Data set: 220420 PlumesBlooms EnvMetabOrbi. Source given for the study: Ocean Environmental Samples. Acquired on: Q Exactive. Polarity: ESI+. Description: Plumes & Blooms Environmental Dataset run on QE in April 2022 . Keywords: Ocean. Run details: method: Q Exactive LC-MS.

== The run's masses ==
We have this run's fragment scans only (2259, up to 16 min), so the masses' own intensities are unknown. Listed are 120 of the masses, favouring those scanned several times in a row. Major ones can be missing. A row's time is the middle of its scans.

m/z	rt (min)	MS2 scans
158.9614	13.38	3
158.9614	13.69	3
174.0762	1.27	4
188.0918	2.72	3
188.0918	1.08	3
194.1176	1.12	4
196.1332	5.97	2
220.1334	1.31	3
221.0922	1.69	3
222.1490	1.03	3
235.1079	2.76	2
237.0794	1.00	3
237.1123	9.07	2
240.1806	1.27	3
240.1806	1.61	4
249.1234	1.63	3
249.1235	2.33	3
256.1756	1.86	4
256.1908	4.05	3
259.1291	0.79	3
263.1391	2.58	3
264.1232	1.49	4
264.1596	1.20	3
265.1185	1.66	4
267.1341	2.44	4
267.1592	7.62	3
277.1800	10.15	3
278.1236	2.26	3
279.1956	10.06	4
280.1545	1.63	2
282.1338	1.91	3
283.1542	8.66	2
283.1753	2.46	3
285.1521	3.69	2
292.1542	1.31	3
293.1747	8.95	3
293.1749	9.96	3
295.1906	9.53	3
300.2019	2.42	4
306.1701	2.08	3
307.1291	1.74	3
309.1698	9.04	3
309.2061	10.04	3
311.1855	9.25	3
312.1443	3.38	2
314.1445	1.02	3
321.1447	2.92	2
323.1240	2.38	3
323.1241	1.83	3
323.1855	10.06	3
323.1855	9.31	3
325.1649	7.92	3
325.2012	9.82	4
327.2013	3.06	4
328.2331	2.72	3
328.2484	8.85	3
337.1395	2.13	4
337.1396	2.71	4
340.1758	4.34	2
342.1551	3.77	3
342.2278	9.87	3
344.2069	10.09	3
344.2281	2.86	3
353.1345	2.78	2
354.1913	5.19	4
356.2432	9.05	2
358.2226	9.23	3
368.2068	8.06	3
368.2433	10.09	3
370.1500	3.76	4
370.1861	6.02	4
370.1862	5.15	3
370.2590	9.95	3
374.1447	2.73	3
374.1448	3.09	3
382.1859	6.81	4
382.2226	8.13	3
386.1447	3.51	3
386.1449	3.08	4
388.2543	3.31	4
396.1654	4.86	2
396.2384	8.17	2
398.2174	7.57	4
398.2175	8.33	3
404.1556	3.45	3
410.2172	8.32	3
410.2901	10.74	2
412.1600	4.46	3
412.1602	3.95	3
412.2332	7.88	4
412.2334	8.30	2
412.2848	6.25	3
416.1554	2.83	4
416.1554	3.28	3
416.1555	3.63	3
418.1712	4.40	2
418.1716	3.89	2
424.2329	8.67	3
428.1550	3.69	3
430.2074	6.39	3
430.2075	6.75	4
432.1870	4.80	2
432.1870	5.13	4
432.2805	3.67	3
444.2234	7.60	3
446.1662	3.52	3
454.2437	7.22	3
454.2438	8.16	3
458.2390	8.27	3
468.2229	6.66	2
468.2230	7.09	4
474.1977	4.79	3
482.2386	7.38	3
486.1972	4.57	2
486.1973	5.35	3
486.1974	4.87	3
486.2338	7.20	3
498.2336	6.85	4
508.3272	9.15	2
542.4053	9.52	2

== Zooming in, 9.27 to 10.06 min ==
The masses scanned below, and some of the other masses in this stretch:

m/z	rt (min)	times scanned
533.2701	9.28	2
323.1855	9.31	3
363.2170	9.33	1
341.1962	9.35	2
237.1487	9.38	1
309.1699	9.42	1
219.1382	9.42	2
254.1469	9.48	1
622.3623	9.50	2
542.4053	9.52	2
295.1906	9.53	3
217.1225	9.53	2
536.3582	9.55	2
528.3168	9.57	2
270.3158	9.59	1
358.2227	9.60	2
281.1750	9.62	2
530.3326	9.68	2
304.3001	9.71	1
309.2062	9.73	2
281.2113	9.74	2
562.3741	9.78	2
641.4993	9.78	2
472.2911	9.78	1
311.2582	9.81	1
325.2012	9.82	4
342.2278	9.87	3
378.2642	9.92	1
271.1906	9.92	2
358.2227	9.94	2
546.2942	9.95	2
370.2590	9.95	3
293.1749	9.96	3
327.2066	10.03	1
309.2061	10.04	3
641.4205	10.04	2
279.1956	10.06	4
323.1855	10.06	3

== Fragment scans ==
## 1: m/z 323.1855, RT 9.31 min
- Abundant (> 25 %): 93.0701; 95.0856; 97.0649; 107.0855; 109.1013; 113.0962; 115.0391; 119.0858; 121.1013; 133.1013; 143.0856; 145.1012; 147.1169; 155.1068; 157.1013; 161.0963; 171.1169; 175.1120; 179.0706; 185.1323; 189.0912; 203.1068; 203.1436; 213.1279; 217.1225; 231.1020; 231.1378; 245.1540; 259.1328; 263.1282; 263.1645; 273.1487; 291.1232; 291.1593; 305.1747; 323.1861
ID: Ion formula C18H27O5+; adduct and structure open. Confidence 0.99.
Annotated peaks:
93.0701 C7H9+
95.0856 C7H11+
97.0649 C6H9O+
107.0855 C8H11+
109.1013 C8H13+
113.0962 C7H13O+
115.0391 C5H7O3+
119.0858 C9H11+
121.1013 C9H13+
133.1013 C10H13+ (C8H14O5 lost)
143.0856 C11H11+ (C7H16O5 lost)
145.1012 C11H13+ (C7H14O5 lost)
147.1169 C11H15+ (C7H12O5 lost)
155.1068 C9H15O2+ (C9H12O3 lost)
157.1013 C12H13+ (C6H14O5 lost)
161.0963 C11H13O+ (C7H14O4 lost)
171.1169 C13H15+ (C5H12O5 lost)
175.1120 C12H15O+ (C6H12O4 lost)
179.0706 C10H11O3+ (C8H16O2 lost)
185.1323 C14H17+ (C4H10O5 lost)
189.0912 C12H13O2+ (C6H14O3 lost)
203.1068 C13H15O2+ (C5H12O3 lost)
203.1436 C14H19O+ (C4H8O4 lost)
213.1279 C15H17O+
217.1225 C14H17O2+ (C4H10O3 lost)
231.1378 C15H19O2+ (C3H8O3 lost)
245.1540 C16H21O2+ (C2H6O3 lost)
259.1328 C16H19O3+
263.1282 C15H19O4+ (C3H8O lost)
263.1645 C16H23O3+ (C2H4O2 lost)
273.1487 C17H21O3+
291.1593 C17H23O4+ (CH4O lost)
305.1747 C18H25O4+ (H2O lost)
323.1861 precursor

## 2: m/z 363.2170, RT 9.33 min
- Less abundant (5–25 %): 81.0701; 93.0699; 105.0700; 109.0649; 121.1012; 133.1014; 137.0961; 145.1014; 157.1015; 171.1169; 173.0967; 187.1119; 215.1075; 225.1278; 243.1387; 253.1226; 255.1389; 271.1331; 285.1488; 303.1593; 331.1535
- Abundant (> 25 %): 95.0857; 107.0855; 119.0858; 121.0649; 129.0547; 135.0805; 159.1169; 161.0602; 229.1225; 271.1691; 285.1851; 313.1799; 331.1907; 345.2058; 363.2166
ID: Likely formula C21H30O5 ([M+H]+, ion C21H31O5+). Confidence 0.85.
Annotated peaks:
81.0701 C6H9+
93.0699 C7H9+
95.0857 C7H11+
105.0700 C8H9+
107.0855 C8H11+
109.0649 C7H9O+
119.0858 C9H11+
121.0649 C8H9O+
121.1012 C9H13+
129.0547 C6H9O3+
133.1014 C10H13+
135.0805 C9H11O+
137.0961 C9H13O+
145.1014 C11H13+
157.1015 C12H13+
159.1169 C12H15+
161.0602 C10H9O2+
171.1169 C13H15+ (C8H16O5 lost)
173.0967 C12H13O+ (C9H18O4 lost)
187.1119 C13H15O+ (C8H16O4 lost)
215.1075 C14H15O2+ (C7H16O3 lost)
229.1225 C15H17O2+ (C6H14O3 lost)
243.1387 C16H19O2+ (C5H12O3 lost)
271.1691 C18H23O2+ (C3H8O3 lost)
285.1488 C18H21O3+
285.1851 C19H25O2+ (C2H6O3 lost)
303.1593 C18H23O4+ (C3H8O lost)
313.1799 C20H25O3+
331.1907 C20H27O4+ (CH4O lost)
345.2058 C21H29O4+ (H2O lost)
363.2166 precursor

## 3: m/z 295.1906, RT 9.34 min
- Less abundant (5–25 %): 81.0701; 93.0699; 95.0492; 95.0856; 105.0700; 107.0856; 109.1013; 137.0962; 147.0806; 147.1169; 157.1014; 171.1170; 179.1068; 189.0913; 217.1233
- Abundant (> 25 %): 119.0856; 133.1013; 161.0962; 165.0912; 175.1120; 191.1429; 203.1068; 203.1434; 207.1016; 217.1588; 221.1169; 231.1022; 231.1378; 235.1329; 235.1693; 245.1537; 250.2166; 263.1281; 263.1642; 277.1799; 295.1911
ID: Ion formula C17H27O4+; adduct and structure open. Confidence 1.00.
Annotated peaks:
81.0701 C6H9+
93.0699 C7H9+
95.0492 C6H7O+
95.0856 C7H11+
105.0700 C8H9+ (C9H18O4 lost)
107.0856 C8H11+ (C9H16O4 lost)
109.1013 C8H13+ (C9H14O4 lost)
119.0856 C9H11+ (C8H16O4 lost)
133.1013 C10H13+ (C7H14O4 lost)
137.0962 C9H13O+ (C8H14O3 lost)
147.0806 C10H11O+ (C7H16O3 lost)
147.1169 C11H15+ (C6H12O4 lost)
157.1014 C12H13+
161.0962 C11H13O+ (C6H14O3 lost)
165.0912 C10H13O2+ (C7H14O2 lost)
175.1120 C12H15O+ (C5H12O3 lost)
179.1068 C11H15O2+ (C6H12O2 lost)
191.1429 C13H19O+ (C4H8O3 lost)
203.1434 C14H19O+ (C3H8O3 lost)
207.1016 C12H15O3+ (C5H12O lost)
217.1233 C14H17O2+
217.1588 C15H21O+ (C2H6O3 lost)
221.1169 C13H17O3+ (C4H10O lost)
231.1378 C15H19O2+
235.1329 C14H19O3+ (C3H8O lost)
235.1693 C15H23O2+ (C2H4O2 lost)
245.1537 C16H21O2+
263.1642 C16H23O3+ (CH4O lost)
277.1799 C17H25O3+ (H2O lost)
295.1911 precursor

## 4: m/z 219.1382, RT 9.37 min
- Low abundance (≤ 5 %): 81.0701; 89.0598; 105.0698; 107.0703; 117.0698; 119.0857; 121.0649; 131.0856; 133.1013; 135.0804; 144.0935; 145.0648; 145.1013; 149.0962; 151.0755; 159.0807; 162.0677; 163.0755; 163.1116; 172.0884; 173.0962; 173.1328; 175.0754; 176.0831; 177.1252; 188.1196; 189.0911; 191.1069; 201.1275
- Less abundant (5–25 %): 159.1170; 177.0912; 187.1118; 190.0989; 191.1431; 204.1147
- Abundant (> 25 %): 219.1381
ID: Ion formula C14H19O2+; adduct and structure open. Confidence 1.00.
Annotated peaks:
81.0701 C6H9+ (C8H10O2 lost)
105.0698 C8H9+ (C6H10O2 lost)
117.0698 C9H9+ (C5H10O2 lost)
119.0857 C9H11+ (C5H8O2 lost)
121.0649 C8H9O+ (C6H10O lost)
131.0856 C10H11+ (C4H8O2 lost)
133.1013 C10H13+ (C4H6O2 lost)
135.0804 C9H11O+ (C5H8O lost)
145.0648 C10H9O+ (C4H10O lost)
145.1013 C11H13+ (C3H6O2 lost)
149.0962 C10H13O+ (C4H6O lost)
151.0755 C9H11O2+ (C5H8 lost)
159.0807 C11H11O+ (C3H8O lost)
159.1170 C12H15+ (C2H4O2 lost)
162.0677 C10H10O2+•
163.0755 C10H11O2+ (C4H8 lost)
163.1116 C11H15O+ (C3H4O lost)
172.0884 C12H12O+•
173.0962 C12H13O+ (C2H6O lost)
173.1328 C13H17+ (CH2O2 lost)
175.0754 C11H11O2+ (C3H8 lost)
177.0912 C11H13O2+ (C3H6 lost)
187.1118 C13H15O+ (CH4O lost)
188.1196 C13H16O+•
189.0911 C12H13O2+ (C2H6 lost)
190.0989 C12H14O2+•
191.1069 C12H15O2+ (C2H4 lost)
191.1431 C13H19O+ (CO lost)
201.1275 C14H17O+ (H2O lost)
204.1147 C13H16O2+•
219.1381 precursor

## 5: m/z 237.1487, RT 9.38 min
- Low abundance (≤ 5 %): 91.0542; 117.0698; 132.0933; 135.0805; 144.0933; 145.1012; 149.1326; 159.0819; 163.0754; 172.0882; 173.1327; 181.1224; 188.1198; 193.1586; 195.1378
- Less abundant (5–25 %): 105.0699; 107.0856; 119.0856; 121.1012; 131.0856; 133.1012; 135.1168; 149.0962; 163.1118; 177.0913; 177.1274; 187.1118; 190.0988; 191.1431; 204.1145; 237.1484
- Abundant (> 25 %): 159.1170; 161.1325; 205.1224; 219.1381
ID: Likely formula C14H20O3 ([M+H]+, ion C14H21O3+). Confidence 0.90.
Annotated peaks:
105.0699 C8H9+ (C6H12O3 lost)
107.0856 C8H11+ (C6H10O3 lost)
117.0698 C9H9+ (C5H12O3 lost)
119.0856 C9H11+ (C5H10O3 lost)
121.1012 C9H13+ (C5H8O3 lost)
131.0856 C10H11+ (C4H10O3 lost)
133.1012 C10H13+ (C4H8O3 lost)
135.0805 C9H11O+ (C5H10O2 lost)
135.1168 C10H15+ (C4H6O3 lost)
149.0962 C10H13O+ (C4H8O2 lost)
149.1326 C11H17+ (C3H4O3 lost)
159.1170 C12H15+ (C2H6O3 lost)
161.1325 C12H17+ (C2H4O3 lost)
163.1118 C11H15O+ (C3H6O2 lost)
177.0913 C11H13O2+ (C3H8O lost)
177.1274 C12H17O+ (C2H4O2 lost)
187.1118 C13H15O+
191.1431 C13H19O+ (CH2O2 lost)
205.1224 C13H17O2+ (CH4O lost)
219.1381 C14H19O2+ (H2O lost)
237.1484 precursor

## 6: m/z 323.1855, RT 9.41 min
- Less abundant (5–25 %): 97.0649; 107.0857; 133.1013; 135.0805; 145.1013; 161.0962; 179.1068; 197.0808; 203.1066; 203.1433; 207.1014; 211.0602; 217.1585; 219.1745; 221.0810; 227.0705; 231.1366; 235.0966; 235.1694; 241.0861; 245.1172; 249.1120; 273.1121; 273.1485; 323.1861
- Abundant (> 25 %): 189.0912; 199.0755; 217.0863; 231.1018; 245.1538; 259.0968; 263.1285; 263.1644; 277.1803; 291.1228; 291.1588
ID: Ion formula C18H27O5+; adduct and structure open. Another ion of the same compound would help confirm this. Confidence 0.95.
Annotated peaks:
97.0649 C6H9O+
107.0857 C8H11+
133.1013 C10H13+ (C8H14O5 lost)
135.0805 C9H11O+ (C9H16O4 lost)
145.1013 C11H13+ (C7H14O5 lost)
161.0962 C11H13O+ (C7H14O4 lost)
179.1068 C11H15O2+ (C7H12O3 lost)
189.0912 C12H13O2+ (C6H14O3 lost)
197.0808 C10H13O4+ (C8H14O lost)
203.1066 C13H15O2+ (C5H12O3 lost)
203.1433 C14H19O+ (C4H8O4 lost)
207.1014 C12H15O3+ (C6H12O2 lost)
211.0602 C10H11O5+ (C8H16 lost)
217.1585 C15H21O+ (C3H6O4 lost)
219.1745 C15H23O+ (C3H4O4 lost)
221.0810 C12H13O4+ (C6H14O lost)
235.0966 C13H15O4+ (C5H12O lost)
235.1694 C15H23O2+ (C3H4O3 lost)
245.1172 C15H17O3+
245.1538 C16H21O2+ (C2H6O3 lost)
249.1120 C14H17O4+ (C4H10O lost)
263.1285 C15H19O4+ (C3H8O lost)
263.1644 C16H23O3+ (C2H4O2 lost)
273.1485 C17H21O3+
277.1803 C17H25O3+ (CH2O2 lost)
291.1588 C17H23O4+ (CH4O lost)
323.1861 precursor

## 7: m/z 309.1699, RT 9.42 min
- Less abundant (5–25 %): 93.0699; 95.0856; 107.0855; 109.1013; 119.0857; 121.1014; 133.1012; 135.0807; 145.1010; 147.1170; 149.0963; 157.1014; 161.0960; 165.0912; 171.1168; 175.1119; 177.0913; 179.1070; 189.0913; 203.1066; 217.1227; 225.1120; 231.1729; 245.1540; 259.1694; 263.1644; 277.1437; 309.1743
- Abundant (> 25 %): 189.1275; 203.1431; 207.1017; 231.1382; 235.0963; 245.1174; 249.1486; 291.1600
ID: Likely formula C17H24O5 ([M+H]+, ion C17H25O5+). Confidence 0.83.
Annotated peaks:
93.0699 C7H9+
95.0856 C7H11+
107.0855 C8H11+
109.1013 C8H13+
119.0857 C9H11+ (C8H14O5 lost)
121.1014 C9H13+ (C8H12O5 lost)
133.1012 C10H13+ (C7H12O5 lost)
135.0807 C9H11O+ (C8H14O4 lost)
145.1010 C11H13+ (C6H12O5 lost)
147.1170 C11H15+ (C6H10O5 lost)
149.0963 C10H13O+ (C7H12O4 lost)
157.1014 C12H13+ (C5H12O5 lost)
161.0960 C11H13O+ (C6H12O4 lost)
165.0912 C10H13O2+ (C7H12O3 lost)
171.1168 C13H15+ (C4H10O5 lost)
175.1119 C12H15O+ (C5H10O4 lost)
177.0913 C11H13O2+ (C6H12O3 lost)
179.1070 C11H15O2+ (C6H10O3 lost)
189.0913 C12H13O2+ (C5H12O3 lost)
189.1275 C13H17O+ (C4H8O4 lost)
203.1066 C13H15O2+ (C4H10O3 lost)
203.1431 C14H19O+ (C3H6O4 lost)
207.1017 C12H15O3+ (C5H10O2 lost)
217.1227 C14H17O2+ (C3H8O3 lost)
225.1120 C12H17O4+ (C5H8O lost)
231.1382 C15H19O2+ (C2H6O3 lost)
235.0963 C13H15O4+ (C4H10O lost)
245.1174 C15H17O3+
245.1540 C16H21O2+ (CH2O2 + H2O lost)
249.1486 C15H21O3+ (C2H4O2 lost)
263.1644 C16H23O3+ (CH2O2 lost)
277.1437 C16H21O4+ (CH4O lost)
291.1600 C17H23O4+ (H2O lost)

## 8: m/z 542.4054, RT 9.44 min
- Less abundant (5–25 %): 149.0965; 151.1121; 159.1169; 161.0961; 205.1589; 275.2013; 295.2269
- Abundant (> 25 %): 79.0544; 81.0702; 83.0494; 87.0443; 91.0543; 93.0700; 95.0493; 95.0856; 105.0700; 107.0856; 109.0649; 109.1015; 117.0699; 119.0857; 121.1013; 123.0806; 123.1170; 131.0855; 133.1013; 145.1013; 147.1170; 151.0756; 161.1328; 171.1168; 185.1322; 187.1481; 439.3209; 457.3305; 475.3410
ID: Likely formula C30H52O7 ([M+NH4]+, ion C30H56NO7+). Confidence 0.97.
Annotated peaks:
79.0544 C6H7+
81.0702 C6H9+
83.0494 C5H7O+
87.0443 C4H7O2+
91.0543 C7H7+
93.0700 C7H9+
95.0493 C6H7O+
95.0856 C7H11+
105.0700 C8H9+
107.0856 C8H11+
109.0649 C7H9O+
109.1015 C8H13+
117.0699 C9H9+
119.0857 C9H11+
121.1013 C9H13+
123.0806 C8H11O+
123.1170 C9H15+
131.0855 C10H11+
133.1013 C10H13+
145.1013 C11H13+
147.1170 C11H15+
149.0965 C10H13O+
151.0756 C9H11O2+
151.1121 C10H15O+
159.1169 C12H15+
161.0961 C11H13O+
161.1328 C12H17+
171.1168 C13H15+
185.1322 C14H17+
187.1481 C14H19+
205.1589 C14H21O+
275.2013 C18H27O2+
295.2269 C18H31O3+
439.3209 C29H43O3+
457.3305 C29H45O4+
475.3410 C29H47O5+
Ranked candidates for C30H52O7 [M+NH4]+:
Cubensic acid, CCC(C)CC(C=C(C)C(O)C(C)C=CC(O)C(C)C=CC(O)C(C)C=C(C)C(O)C(C)C(=O)O)CO, p=0.13
not listed, p=0.87

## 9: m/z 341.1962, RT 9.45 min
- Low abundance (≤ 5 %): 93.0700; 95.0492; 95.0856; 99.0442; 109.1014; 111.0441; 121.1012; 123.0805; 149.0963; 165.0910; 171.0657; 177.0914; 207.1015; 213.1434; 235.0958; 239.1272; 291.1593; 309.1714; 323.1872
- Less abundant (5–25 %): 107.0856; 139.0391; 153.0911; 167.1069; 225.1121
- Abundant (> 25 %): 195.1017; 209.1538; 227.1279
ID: Ion formula C18H29O6+; adduct and structure open. Confidence 0.99.
Annotated peaks:
107.0856 C8H11+
139.0391 C7H7O3+
149.0963 C10H13O+ (C8H16O5 lost)
153.0911 C9H13O2+ (C9H16O4 lost)
167.1069 C10H15O2+ (C8H14O4 lost)
195.1017 C11H15O3+ (C7H14O3 lost)
209.1538 C13H21O2+ (C5H8O4 lost)
225.1121 C12H17O4+ (C6H12O2 lost)
227.1279 C12H19O4+ (C6H10O2 lost)

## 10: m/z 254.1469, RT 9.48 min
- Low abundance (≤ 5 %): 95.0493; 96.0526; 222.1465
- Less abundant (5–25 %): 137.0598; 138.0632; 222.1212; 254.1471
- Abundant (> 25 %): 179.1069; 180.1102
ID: Ion formula C14H21O4+; adduct and structure open. What was isolated is the M+1 isotope of that ion.

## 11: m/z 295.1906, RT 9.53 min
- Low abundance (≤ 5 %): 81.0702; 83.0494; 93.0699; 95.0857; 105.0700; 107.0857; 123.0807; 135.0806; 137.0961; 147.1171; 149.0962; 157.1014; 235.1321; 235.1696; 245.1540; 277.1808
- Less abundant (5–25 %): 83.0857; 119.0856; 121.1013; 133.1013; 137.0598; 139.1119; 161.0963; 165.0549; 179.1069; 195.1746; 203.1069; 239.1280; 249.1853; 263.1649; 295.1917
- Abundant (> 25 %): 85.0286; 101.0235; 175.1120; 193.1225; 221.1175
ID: Likely formula C17H26O4 ([M+H]+, ion C17H27O4+). Confidence 0.86.
Annotated peaks:
83.0857 C6H11+
85.0286 C4H5O2+
101.0235 C4H5O3+ (C13H22O lost)
119.0856 C9H11+ (C8H16O4 lost)
121.1013 C9H13+ (C8H14O4 lost)
133.1013 C10H13+ (C7H14O4 lost)
137.0598 C8H9O2+ (C9H18O2 lost)
137.0961 C9H13O+ (C8H14O3 lost)
139.1119 C9H15O+ (C8H12O3 lost)
147.1171 C11H15+ (C6H12O4 lost)
157.1014 C12H13+
161.0963 C11H13O+ (C6H14O3 lost)
165.0549 C9H9O3+ (C8H18O lost)
175.1120 C12H15O+ (C5H12O3 lost)
179.1069 C11H15O2+ (C6H12O2 lost)
193.1225 C12H17O2+ (C5H10O2 lost)
195.1746 C13H23O+ (C4H4O3 lost)
221.1175 C13H17O3+ (C4H10O lost)
239.1280 C13H19O4+ (C4H8 lost)
245.1540 C16H21O2+
249.1853 C16H25O2+ (CH2O2 lost)
263.1649 C16H23O3+ (CH4O lost)
277.1808 C17H25O3+ (H2O lost)
295.1917 precursor

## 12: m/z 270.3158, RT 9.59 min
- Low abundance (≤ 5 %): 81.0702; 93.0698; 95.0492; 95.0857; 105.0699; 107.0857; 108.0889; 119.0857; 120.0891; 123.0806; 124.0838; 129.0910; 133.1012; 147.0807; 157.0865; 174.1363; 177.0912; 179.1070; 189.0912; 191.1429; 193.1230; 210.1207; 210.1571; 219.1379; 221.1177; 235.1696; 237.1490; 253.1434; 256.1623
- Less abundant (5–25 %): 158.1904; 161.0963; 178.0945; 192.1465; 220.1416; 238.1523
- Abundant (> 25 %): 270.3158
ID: Tentative composition C18H40N+. This spectrum alone may not be enough to confirm it.

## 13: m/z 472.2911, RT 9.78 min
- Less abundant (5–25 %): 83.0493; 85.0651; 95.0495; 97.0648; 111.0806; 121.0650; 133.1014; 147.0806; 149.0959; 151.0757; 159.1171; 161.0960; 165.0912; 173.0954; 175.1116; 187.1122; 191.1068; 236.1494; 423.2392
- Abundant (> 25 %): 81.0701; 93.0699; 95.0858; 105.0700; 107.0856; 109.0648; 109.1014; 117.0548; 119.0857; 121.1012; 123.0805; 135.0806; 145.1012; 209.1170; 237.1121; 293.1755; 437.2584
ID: Likely formula C24H38O8 ([M+NH4]+, ion C24H42NO8+). Confidence 0.90.
Annotated peaks:
81.0701 C6H9+
83.0493 C5H7O+
85.0651 C5H9O+
93.0699 C7H9+
95.0495 C6H7O+
95.0858 C7H11+
97.0648 C6H9O+
105.0700 C8H9+
107.0856 C8H11+
109.0648 C7H9O+
109.1014 C8H13+
111.0806 C7H11O+
117.0548 C5H9O3+
119.0857 C9H11+
121.0650 C8H9O+
121.1012 C9H13+
123.0805 C8H11O+
133.1014 C10H13+
135.0806 C9H11O+
145.1012 C11H13+
147.0806 C10H11O+
149.0959 C10H13O+
151.0757 C9H11O2+
159.1171 C12H15+
161.0960 C11H13O+
165.0912 C10H13O2+
173.0954 C12H13O+
175.1116 C12H15O+
187.1122 C13H15O+
191.1068 C12H15O2+
209.1170 C12H17O3+
236.1494 C10H22NO5+
237.1121 C13H17O4+
293.1755 C17H25O4+ (C7H17NO4 lost)
423.2392 C23H35O7+

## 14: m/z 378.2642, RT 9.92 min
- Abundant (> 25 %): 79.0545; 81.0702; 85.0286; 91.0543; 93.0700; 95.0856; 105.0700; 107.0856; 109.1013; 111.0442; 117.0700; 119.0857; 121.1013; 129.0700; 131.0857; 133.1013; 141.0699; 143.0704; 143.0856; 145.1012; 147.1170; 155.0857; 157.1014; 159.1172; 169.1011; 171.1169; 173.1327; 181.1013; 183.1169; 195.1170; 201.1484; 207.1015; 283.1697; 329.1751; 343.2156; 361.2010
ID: Likely formula C22H32O4 ([M+NH4]+, ion C22H36NO4+). Confidence 0.85.
Annotated peaks:
79.0545 C6H7+
81.0702 C6H9+
85.0286 C4H5O2+
91.0543 C7H7+
93.0700 C7H9+
95.0856 C7H11+
105.0700 C8H9+
107.0856 C8H11+
109.1013 C8H13+
111.0442 C6H7O2+
117.0700 C9H9+
119.0857 C9H11+
121.1013 C9H13+
129.0700 C10H9+
131.0857 C10H11+
133.1013 C10H13+
141.0699 C11H9+
143.0704 C7H11O3+
143.0856 C11H11+
145.1012 C11H13+
147.1170 C11H15+
155.0857 C12H11+
157.1014 C12H13+
159.1172 C12H15+
169.1011 C13H13+
171.1169 C13H15+
173.1327 C13H17+
181.1013 C14H13+
183.1169 C14H15+
195.1170 C15H15+
201.1484 C11H21O3+ (C11H15NO lost)
207.1015 C12H15O3+ (C10H21NO lost)
283.1697 C19H23O2+
Ranked candidates for C22H32O4 [M+NH4]+:
Iloprost, CC#CCC(C)C(O)C=CC1C(O)CC2CC(=CCCCC(=O)O)CC21, p=0.45
not listed, p=0.55

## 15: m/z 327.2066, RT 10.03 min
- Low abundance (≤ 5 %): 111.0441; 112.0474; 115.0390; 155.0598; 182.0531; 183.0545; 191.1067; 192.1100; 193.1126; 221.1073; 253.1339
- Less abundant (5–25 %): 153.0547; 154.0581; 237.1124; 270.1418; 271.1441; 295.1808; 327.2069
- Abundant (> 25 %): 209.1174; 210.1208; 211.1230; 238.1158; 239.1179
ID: Mass differences fit CH4O to 295.1808, C4H8 to 271.1441.

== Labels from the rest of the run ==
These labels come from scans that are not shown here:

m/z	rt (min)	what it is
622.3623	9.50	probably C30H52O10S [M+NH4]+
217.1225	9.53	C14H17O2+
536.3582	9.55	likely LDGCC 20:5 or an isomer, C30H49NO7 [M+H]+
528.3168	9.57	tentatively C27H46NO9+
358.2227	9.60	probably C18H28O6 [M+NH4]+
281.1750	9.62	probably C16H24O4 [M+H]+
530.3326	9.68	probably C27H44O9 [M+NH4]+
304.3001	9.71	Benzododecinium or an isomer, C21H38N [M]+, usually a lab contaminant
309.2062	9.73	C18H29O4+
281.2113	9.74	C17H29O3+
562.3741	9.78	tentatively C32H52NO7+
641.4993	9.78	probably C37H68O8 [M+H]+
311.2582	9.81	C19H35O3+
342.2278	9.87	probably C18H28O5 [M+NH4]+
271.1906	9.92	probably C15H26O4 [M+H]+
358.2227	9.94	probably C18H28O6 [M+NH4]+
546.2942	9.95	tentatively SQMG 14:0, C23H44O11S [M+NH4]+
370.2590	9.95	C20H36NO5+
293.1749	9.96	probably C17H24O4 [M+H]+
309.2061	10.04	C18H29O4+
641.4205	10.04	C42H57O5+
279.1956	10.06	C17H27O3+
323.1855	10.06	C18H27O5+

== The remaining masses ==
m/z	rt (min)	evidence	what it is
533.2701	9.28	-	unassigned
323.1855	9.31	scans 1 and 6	C18H27O5+
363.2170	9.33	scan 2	probably C21H30O5 [M+H]+
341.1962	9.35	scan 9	C18H29O6+
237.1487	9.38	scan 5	probably C14H20O3 [M+H]+
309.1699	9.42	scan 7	probably C17H24O5 [M+H]+
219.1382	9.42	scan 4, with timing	probably [M+H-H2O]+ of the molecule that gives 237.1487 (C14H20O3)
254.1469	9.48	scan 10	perhaps an isotope peak of C14H21O4+
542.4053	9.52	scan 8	probably C30H52O7 [M+NH4]+
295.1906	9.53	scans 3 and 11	probably C17H26O4 [M+H]+
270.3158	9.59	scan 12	tentatively C18H40N+
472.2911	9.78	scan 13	probably C24H38O8 [M+NH4]+
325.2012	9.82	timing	probably [M+H]+ of the molecule that gives 342.2278 (C18H28O5)
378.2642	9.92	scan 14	probably C22H32O4 [M+NH4]+
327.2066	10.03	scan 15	unassigned

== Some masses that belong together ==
- At 9.38 min, 2 masses probably come from one molecule, C14H20O3: 237.1487 [M+H]+ and 219.1382 [M+H-H2O]+.
- At 9.87 min, 2 masses probably come from one molecule, C18H28O5: 342.2278 [M+NH4]+ and 325.2012 [M+H]+.